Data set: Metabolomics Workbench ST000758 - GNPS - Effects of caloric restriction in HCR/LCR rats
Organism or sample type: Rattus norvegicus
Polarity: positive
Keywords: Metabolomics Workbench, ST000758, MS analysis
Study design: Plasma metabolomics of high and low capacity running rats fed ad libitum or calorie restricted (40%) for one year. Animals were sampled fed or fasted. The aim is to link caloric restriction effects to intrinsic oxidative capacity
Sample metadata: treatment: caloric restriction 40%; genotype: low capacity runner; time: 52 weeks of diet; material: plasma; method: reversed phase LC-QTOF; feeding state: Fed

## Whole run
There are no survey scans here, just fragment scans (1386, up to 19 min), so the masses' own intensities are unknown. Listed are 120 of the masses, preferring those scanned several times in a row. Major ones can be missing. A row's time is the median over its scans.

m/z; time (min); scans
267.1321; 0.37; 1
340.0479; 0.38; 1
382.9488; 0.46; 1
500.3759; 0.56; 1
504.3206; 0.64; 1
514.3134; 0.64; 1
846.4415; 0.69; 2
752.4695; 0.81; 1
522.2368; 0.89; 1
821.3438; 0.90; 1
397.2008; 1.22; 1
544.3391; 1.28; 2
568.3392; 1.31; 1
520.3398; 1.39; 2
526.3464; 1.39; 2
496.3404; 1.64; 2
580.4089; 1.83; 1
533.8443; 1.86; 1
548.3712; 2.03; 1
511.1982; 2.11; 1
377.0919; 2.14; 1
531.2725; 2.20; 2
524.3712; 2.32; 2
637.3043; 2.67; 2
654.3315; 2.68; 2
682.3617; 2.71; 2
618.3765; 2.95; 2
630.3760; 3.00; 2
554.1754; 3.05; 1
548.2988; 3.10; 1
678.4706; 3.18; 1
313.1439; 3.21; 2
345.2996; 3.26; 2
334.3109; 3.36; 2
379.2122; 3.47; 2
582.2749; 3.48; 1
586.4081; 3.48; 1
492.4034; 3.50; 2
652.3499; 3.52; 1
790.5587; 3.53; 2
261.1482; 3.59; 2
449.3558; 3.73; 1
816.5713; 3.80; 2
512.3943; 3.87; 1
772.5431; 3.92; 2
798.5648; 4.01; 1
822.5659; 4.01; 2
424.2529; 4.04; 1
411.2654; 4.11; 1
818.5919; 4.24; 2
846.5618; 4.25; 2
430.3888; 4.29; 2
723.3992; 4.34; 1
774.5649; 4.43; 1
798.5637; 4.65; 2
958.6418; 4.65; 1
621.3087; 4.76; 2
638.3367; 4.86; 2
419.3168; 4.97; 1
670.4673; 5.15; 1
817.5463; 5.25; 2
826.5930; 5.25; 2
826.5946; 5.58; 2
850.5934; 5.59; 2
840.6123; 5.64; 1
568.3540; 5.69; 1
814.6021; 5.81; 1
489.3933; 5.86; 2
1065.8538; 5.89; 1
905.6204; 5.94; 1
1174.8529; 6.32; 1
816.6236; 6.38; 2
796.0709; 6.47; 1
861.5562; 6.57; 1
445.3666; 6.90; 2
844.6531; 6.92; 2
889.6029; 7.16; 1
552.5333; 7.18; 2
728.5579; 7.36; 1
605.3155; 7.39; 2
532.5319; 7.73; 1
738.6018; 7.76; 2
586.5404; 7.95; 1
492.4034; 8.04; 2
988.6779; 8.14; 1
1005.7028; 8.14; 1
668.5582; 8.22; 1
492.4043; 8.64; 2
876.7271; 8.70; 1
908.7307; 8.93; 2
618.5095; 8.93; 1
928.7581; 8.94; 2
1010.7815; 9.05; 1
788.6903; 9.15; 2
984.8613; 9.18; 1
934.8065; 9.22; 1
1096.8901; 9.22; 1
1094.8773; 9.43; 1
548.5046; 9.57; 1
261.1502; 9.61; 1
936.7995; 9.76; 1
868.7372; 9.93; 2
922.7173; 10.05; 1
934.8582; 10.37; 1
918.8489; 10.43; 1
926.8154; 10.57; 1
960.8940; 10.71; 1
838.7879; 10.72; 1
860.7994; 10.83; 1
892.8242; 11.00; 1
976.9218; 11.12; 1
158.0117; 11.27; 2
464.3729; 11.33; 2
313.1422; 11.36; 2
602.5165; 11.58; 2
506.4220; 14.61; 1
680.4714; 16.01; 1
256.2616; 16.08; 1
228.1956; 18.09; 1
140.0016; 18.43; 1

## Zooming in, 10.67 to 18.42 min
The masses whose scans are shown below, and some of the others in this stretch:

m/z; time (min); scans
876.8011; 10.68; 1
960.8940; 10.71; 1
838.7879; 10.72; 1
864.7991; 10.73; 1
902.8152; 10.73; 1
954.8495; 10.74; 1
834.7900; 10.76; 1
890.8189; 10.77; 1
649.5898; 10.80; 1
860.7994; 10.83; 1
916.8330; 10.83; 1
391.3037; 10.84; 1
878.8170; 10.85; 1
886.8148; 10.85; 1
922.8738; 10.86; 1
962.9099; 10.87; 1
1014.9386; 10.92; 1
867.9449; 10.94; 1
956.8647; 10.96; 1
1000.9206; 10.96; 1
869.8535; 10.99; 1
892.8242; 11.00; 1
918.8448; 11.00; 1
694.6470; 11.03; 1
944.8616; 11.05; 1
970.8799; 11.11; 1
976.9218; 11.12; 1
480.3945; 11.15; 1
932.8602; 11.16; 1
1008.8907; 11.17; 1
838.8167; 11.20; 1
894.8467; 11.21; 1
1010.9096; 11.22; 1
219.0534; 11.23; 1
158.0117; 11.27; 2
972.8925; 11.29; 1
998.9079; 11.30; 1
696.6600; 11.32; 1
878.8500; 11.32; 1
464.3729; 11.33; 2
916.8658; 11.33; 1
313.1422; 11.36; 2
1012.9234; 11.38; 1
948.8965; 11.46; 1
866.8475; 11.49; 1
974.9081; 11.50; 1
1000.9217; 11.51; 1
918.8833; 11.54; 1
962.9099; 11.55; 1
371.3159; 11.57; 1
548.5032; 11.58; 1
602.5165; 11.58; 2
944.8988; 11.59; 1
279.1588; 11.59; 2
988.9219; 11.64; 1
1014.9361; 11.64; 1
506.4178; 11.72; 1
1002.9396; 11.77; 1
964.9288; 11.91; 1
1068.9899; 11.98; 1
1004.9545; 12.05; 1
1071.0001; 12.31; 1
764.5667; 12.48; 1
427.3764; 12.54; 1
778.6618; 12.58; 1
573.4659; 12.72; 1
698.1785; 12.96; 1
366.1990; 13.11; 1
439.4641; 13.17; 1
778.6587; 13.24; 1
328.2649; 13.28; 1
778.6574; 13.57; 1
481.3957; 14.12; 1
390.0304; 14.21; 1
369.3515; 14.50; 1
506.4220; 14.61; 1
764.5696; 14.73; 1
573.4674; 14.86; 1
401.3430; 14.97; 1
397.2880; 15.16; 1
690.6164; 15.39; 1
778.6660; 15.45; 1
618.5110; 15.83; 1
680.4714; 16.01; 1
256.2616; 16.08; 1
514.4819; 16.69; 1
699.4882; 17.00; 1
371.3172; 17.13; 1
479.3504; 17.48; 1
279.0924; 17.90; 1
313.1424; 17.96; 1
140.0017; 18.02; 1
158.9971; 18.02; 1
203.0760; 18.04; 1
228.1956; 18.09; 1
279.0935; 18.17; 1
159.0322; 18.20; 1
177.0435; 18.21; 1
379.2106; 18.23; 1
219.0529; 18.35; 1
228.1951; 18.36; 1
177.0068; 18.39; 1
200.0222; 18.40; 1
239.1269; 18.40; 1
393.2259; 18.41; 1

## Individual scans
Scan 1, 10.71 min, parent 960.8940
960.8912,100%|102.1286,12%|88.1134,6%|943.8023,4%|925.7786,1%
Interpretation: Tentative composition C61H118NO6+. (p = 0.83) Likely class: Glycerolipids.

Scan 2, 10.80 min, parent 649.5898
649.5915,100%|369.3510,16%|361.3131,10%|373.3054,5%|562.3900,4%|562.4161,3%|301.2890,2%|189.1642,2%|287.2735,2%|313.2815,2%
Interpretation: Tentatively the lipid CE 18:2 (C45H76O2, [M+H]+). (p = 0.65).
Assigned peaks:
m/z 189.1642 C14H21+
m/z 287.2735 C21H35+
m/z 301.2890 C22H37+
m/z 361.3131 C24H41O2+
m/z 369.3510 C27H45+
m/z 649.5915 C45H77O2+ precursor

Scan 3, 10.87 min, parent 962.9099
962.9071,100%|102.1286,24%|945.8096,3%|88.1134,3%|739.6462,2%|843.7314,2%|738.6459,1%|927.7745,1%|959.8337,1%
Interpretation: Tentative composition C61H120NO6+. A better scan would help confirm this. (p = 0.71)

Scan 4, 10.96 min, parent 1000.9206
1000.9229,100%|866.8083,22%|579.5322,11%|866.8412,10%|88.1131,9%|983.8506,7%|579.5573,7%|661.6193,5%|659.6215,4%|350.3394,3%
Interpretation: Tentative composition C64H122NO6+. A better scan would help confirm this. (p = 0.80).
Assigned peaks:
m/z 659.6215 C40H83O6+
m/z 661.6193 C43H81O4+
m/z 866.8083 C58H106O4+•
m/z 1000.9229 C64H122NO6+ precursor

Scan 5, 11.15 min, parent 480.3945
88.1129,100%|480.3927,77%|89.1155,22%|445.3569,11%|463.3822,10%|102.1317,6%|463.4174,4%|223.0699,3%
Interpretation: Small ions: 88.1129 C5H14N+. Ranked ion formulas (unconfirmed): C31H50N3O+ 0.08.

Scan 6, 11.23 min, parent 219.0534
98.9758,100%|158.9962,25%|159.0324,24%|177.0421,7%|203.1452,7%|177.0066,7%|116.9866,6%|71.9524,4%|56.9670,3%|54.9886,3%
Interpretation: Likely metal adduct ion. (p = 0.60)

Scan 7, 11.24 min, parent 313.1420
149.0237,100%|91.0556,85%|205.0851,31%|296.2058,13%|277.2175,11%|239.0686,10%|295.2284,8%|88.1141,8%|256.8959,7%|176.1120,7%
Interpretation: Tentative composition C19H21O4+. A better scan would help confirm this.

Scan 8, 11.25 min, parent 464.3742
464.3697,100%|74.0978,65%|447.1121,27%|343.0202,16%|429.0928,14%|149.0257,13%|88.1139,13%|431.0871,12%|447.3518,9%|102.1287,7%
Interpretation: Precursor loses NH3 to 447.3518. Small ions: 102.1287 C6H16N+.

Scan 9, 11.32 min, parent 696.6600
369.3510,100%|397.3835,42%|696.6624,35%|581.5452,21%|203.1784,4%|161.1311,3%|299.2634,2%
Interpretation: Tentatively the lipid CE 20:1 (C47H82O2, [M+NH4]+). (p = 0.91).
Assigned peaks:
m/z 369.3510 C27H45+
m/z 397.3835 C29H49+
m/z 696.6624 C47H86NO2+ precursor

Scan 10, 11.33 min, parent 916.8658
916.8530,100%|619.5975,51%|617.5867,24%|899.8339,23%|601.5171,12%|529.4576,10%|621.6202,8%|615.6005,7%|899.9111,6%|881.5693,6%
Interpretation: Tentative composition C59H114NO5+. A better scan would help confirm this.

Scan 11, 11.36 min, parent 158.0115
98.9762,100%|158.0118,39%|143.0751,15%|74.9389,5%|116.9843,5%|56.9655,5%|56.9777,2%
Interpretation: Likely inorganic or metal-containing ion. (p = 0.80)

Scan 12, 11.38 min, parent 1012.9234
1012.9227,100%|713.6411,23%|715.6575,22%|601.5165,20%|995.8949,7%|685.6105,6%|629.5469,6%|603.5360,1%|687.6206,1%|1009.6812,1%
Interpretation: Composition C65H122NO6+; not identified further.

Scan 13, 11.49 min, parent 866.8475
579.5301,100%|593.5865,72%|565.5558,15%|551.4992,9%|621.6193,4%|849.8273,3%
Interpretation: Composition C55H112NO5+; not identified further.

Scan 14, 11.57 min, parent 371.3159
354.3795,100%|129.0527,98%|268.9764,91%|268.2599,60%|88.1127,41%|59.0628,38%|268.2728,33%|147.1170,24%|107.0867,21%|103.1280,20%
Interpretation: Small ions: 147.1170 C11H15+, 107.0867 C8H11+, 88.1127 C5H14N+.

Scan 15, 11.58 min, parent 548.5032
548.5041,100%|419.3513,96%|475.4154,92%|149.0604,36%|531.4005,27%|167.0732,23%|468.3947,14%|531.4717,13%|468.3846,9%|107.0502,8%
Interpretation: Likely Irganox 1076, CCCCCCCCCCCCCCCCCCOC(=O)CCc1cc(C(C)(C)C)c(O)c(C(C)(C)C)c1 or a close isomer (C35H62O3, [M+NH4]+). (p = 0.85). Likely class: Fatty Acyls.
Possible structures for C35H62O3 [M+NH4]+ (probability):
Irganox 1076, CCCCCCCCCCCCCCCCCCOC(=O)CCc1cc(C(C)(C)C)c(O)c(C(C)(C)C)c1 (0.38)
octadecyl 3-(2,3-ditert-butyl-4-hydroxyphenyl)propanoate, CCCCCCCCCCCCCCCCCCOC(=O)CCc1ccc(O)c(C(C)(C)C)c1C(C)(C)C (0.03)
none of these (0.59)
Assigned peaks:
m/z 107.0502 C7H7O+
m/z 149.0604 C9H9O2+
m/z 419.3513 C27H47O3+
m/z 475.4154 C31H55O3+ loss of C4H11N
m/z 548.5041 C35H66NO3+ precursor

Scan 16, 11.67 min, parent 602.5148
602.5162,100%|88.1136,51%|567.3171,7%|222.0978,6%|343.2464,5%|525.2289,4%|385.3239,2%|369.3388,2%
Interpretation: Tentative composition C38H68NO4+. A better scan would help confirm this.

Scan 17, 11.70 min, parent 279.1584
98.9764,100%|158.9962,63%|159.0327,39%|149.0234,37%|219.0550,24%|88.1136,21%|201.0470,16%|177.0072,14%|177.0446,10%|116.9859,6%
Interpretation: Likely calcium adduct ion: CaC10H27N2O4+. (p = 0.73)

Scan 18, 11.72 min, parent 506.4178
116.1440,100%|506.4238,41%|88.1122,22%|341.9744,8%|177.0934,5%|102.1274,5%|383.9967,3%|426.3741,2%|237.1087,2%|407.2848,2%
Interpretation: Small ions: 116.1440 C7H18N+, 88.1122 C5H14N+. Ranked ion formulas (unconfirmed): C31H56NO4+ 0.40.

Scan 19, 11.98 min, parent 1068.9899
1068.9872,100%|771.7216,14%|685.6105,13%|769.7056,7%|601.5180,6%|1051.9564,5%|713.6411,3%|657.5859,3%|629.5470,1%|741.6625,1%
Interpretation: Likely formula C69H126O6 ([M+NH4]+, ion C69H130NO6+). A better scan would help confirm this. (p = 0.91).
Assigned peaks:
m/z 601.5180 C39H69O4+
m/z 657.5859 C43H77O4+
m/z 685.6105 C45H81O4+
m/z 769.7056 C51H93O4+
m/z 771.7216 C51H95O4+
m/z 1068.9872 C69H130NO6+ precursor

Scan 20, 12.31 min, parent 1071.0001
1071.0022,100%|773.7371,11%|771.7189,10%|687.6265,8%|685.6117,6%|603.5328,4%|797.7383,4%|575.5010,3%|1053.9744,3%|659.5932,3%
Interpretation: Tentative composition C69H132NO6+.
Assigned peaks:
m/z 603.5328 C39H71O4+
m/z 685.6117 C45H81O4+
m/z 687.6265 C45H83O4+
m/z 773.7371 C51H97O4+
m/z 797.7383 C53H97O4+
m/z 1071.0022 C69H132NO6+ precursor

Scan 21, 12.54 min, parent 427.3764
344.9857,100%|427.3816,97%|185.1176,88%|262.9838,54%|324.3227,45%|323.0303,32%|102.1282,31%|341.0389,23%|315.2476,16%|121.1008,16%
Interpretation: Small ions: 121.1008 C9H13+, 102.1282 C6H16N+.

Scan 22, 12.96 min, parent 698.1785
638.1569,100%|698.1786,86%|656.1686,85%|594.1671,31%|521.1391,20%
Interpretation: Precursor loses C2H2O to 656.1686, C2H4O2 to 638.1569.

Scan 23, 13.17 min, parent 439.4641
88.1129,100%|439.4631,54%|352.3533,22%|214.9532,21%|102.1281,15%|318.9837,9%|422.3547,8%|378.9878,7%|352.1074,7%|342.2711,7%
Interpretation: Small ions: 102.1281 C6H16N+, 88.1129 C5H14N+.

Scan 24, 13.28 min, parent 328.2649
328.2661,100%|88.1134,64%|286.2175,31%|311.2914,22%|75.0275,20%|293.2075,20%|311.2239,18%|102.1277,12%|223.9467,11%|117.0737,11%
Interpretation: Small ions: 102.1277 C6H16N+, 88.1134 C5H14N+.

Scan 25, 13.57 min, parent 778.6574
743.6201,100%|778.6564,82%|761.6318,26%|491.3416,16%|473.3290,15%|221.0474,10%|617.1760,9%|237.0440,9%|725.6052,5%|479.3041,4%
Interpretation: Precursor loses NH3 to 761.6318, H2O + NH3 to 743.6201.

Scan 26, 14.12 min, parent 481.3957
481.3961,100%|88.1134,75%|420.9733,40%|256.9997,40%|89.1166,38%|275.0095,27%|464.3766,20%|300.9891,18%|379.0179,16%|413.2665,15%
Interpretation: Small ions: 88.1134 C5H14N+.

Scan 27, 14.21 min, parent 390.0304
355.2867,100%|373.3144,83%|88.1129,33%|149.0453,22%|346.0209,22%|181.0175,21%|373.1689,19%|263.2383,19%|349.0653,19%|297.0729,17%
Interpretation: Small ions: 88.1129 C5H14N+.

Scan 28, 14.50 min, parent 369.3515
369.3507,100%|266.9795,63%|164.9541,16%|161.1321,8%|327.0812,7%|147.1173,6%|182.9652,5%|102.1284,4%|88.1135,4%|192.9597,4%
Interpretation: Small ions: 147.1173 C11H15+, 102.1284 C6H16N+.

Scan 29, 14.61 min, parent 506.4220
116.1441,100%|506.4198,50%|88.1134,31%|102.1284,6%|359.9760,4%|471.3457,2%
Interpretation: Small ions: 116.1441 C7H18N+, 102.1284 C6H16N+, 88.1134 C5H14N+. Ranked ion formulas (unconfirmed): C31H56NO4+ 0.37.

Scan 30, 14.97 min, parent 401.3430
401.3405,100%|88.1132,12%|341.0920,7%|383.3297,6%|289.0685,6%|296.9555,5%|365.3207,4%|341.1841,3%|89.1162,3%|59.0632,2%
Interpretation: Tentative composition C27H45O2+.

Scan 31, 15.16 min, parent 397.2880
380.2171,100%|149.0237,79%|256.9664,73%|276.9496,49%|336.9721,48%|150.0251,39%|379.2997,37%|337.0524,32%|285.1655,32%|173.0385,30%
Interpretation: Unassigned.

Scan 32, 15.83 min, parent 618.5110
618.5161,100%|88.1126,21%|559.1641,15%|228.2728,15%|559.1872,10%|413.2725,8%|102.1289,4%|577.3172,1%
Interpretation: Small ions: 102.1289 C6H16N+, 88.1126 C5H14N+.

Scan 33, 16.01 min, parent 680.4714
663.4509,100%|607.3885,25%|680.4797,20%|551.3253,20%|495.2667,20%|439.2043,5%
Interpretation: Precursor loses NH3 to 663.4509. Ranked ion formulas (unconfirmed): C35H70NO9S+ 0.11.

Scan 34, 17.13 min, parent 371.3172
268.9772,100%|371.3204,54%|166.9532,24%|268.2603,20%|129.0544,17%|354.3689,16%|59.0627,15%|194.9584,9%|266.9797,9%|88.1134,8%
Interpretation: Small ions: 88.1134 C5H14N+.

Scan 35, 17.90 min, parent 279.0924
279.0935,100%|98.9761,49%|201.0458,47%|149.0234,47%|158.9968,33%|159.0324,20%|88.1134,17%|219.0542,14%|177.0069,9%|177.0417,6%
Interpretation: Composition C18H16OP+; not identified further. Much of the strong signal is not assigned to this ion.

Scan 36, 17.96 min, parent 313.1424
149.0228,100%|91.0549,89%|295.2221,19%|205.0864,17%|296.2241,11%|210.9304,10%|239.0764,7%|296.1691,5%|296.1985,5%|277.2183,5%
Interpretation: Likely Benzyl butyl phthalate, CCCCOC(=O)c1ccccc1C(=O)OCc1ccccc1 or a close isomer (C19H20O4, [M+H]+). A better scan would help confirm this. (p = 0.85).
Assigned peaks:
m/z 91.0549 C7H7+
m/z 149.0228 C8H5O3+
m/z 205.0864 C12H13O3+

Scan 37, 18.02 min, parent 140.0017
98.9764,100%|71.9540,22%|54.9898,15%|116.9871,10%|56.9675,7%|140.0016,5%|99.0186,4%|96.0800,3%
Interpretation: Likely inorganic or metal-containing ion. (p = 0.80)

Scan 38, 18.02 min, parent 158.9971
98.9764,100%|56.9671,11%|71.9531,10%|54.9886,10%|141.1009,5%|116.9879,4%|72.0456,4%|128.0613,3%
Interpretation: Likely inorganic or metal-containing ion. (p = 0.80)

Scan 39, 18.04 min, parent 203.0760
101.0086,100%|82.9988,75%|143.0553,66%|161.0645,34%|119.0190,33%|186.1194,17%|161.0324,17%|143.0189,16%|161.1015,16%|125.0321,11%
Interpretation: Precursor loses C2H4O2 to 143.0553.

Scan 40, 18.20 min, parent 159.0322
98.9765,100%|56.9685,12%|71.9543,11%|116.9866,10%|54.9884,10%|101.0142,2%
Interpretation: Likely inorganic or metal-containing ion. (p = 0.80)

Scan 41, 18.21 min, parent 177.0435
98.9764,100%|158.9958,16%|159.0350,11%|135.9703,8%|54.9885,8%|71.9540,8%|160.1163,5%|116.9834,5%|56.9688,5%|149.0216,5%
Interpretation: Likely metal adduct ion. (p = 0.84)

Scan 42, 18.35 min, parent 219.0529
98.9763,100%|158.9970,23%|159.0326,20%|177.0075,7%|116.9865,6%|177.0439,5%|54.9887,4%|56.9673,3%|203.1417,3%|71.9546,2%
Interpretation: Likely metal adduct ion. (p = 0.60)

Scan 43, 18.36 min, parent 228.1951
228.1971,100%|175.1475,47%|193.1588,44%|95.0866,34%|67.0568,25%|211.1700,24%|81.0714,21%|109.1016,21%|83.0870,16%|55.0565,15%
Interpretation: Likely formula C13H25NO2 ([M+H]+, ion C13H26NO2+).

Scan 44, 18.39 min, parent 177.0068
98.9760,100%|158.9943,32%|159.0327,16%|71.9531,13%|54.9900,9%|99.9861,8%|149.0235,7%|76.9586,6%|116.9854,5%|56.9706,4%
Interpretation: Likely metal adduct ion. (p = 0.59)

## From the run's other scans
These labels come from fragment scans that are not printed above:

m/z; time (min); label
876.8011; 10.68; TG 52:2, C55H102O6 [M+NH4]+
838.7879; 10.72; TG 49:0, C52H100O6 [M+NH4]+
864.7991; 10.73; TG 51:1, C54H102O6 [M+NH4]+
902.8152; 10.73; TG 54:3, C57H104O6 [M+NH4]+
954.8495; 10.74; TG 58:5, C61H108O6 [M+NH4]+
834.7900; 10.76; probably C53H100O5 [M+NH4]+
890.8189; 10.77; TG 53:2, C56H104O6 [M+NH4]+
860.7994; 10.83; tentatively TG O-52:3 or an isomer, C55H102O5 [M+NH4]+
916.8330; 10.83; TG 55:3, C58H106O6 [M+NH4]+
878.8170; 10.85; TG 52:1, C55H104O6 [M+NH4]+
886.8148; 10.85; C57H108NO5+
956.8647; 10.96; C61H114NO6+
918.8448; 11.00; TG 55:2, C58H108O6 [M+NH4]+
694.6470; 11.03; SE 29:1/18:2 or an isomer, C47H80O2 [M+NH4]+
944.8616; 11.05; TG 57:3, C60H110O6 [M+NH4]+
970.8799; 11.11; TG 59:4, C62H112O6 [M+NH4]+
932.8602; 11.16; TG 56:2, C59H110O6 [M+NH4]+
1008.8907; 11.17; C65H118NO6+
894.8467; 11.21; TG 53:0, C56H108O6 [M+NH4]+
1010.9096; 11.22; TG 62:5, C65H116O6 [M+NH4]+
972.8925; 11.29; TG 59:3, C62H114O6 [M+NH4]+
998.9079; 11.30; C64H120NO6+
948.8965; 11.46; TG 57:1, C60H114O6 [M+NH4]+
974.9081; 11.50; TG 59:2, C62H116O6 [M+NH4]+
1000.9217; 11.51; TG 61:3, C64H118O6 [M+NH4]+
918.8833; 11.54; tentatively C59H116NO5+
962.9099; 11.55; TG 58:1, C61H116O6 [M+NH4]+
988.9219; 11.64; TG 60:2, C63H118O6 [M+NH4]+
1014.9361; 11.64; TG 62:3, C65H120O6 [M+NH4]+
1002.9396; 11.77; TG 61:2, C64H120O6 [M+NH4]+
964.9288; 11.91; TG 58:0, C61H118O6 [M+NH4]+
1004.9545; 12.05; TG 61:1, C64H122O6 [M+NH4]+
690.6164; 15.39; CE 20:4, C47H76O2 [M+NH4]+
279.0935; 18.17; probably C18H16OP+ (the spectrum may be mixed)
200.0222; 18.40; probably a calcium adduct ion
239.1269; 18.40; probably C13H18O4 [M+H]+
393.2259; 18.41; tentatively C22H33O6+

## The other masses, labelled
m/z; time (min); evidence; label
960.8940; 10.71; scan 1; tentatively C61H118NO6+
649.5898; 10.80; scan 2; tentatively CE 18:2, C45H76O2 [M+H]+
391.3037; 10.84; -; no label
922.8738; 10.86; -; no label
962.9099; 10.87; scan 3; tentatively C61H120NO6+
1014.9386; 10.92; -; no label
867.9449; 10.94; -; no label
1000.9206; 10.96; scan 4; tentatively C64H122NO6+
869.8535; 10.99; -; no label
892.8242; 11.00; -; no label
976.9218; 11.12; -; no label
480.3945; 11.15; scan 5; no label
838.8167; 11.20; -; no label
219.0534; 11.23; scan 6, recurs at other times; probably a metal adduct ion (perhaps background, or a peak's tail)
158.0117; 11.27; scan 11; probably an inorganic or metal-containing ion
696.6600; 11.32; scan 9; tentatively CE 20:1, C47H82O2 [M+NH4]+
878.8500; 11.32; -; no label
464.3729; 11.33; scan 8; no label
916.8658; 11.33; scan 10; tentatively C59H114NO5+
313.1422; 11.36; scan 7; tentatively C19H21O4+
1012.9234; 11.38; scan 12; probably C65H122NO6+
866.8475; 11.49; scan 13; probably C55H112NO5+
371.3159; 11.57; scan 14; no label
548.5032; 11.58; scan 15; likely Irganox 1076 or an isomer, C35H62O3 [M+NH4]+, usually a lab contaminant
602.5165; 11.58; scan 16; tentatively C38H68NO4+
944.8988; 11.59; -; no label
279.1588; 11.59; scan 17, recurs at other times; probably a calcium adduct ion (perhaps background, or a peak's tail)
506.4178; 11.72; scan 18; no label
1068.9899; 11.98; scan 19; probably C69H126O6 [M+NH4]+
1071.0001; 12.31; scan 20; tentatively C69H132NO6+
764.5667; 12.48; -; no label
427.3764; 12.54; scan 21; no label
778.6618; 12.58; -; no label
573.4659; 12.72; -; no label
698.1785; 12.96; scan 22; no label
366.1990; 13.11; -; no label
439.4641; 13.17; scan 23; no label
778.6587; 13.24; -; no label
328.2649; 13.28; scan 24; no label
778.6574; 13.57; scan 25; no label
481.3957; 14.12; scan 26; no label
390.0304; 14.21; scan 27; no label
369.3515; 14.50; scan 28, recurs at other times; no label (perhaps background, or a peak's tail)
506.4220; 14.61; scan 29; no label
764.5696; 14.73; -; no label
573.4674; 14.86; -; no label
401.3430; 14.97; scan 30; tentatively C27H45O2+
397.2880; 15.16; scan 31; no label
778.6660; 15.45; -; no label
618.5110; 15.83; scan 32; no label
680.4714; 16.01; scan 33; no label
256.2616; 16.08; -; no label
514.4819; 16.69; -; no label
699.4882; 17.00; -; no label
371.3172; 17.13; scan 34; no label
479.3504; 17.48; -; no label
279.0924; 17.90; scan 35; probably C18H16OP+ (the spectrum may be mixed)
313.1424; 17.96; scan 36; likely Benzyl butyl phthalate or an isomer, C19H20O4 [M+H]+, usually a lab contaminant
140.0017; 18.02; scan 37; probably an inorganic or metal-containing ion
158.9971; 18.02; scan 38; probably an inorganic or metal-containing ion
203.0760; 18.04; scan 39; no label
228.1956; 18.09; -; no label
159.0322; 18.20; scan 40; probably an inorganic or metal-containing ion
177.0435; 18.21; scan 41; probably a metal adduct ion
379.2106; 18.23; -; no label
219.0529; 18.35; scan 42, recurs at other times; probably a metal adduct ion (perhaps background, or a peak's tail)
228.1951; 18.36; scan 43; probably C13H25NO2 [M+H]+
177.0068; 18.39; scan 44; probably a metal adduct ion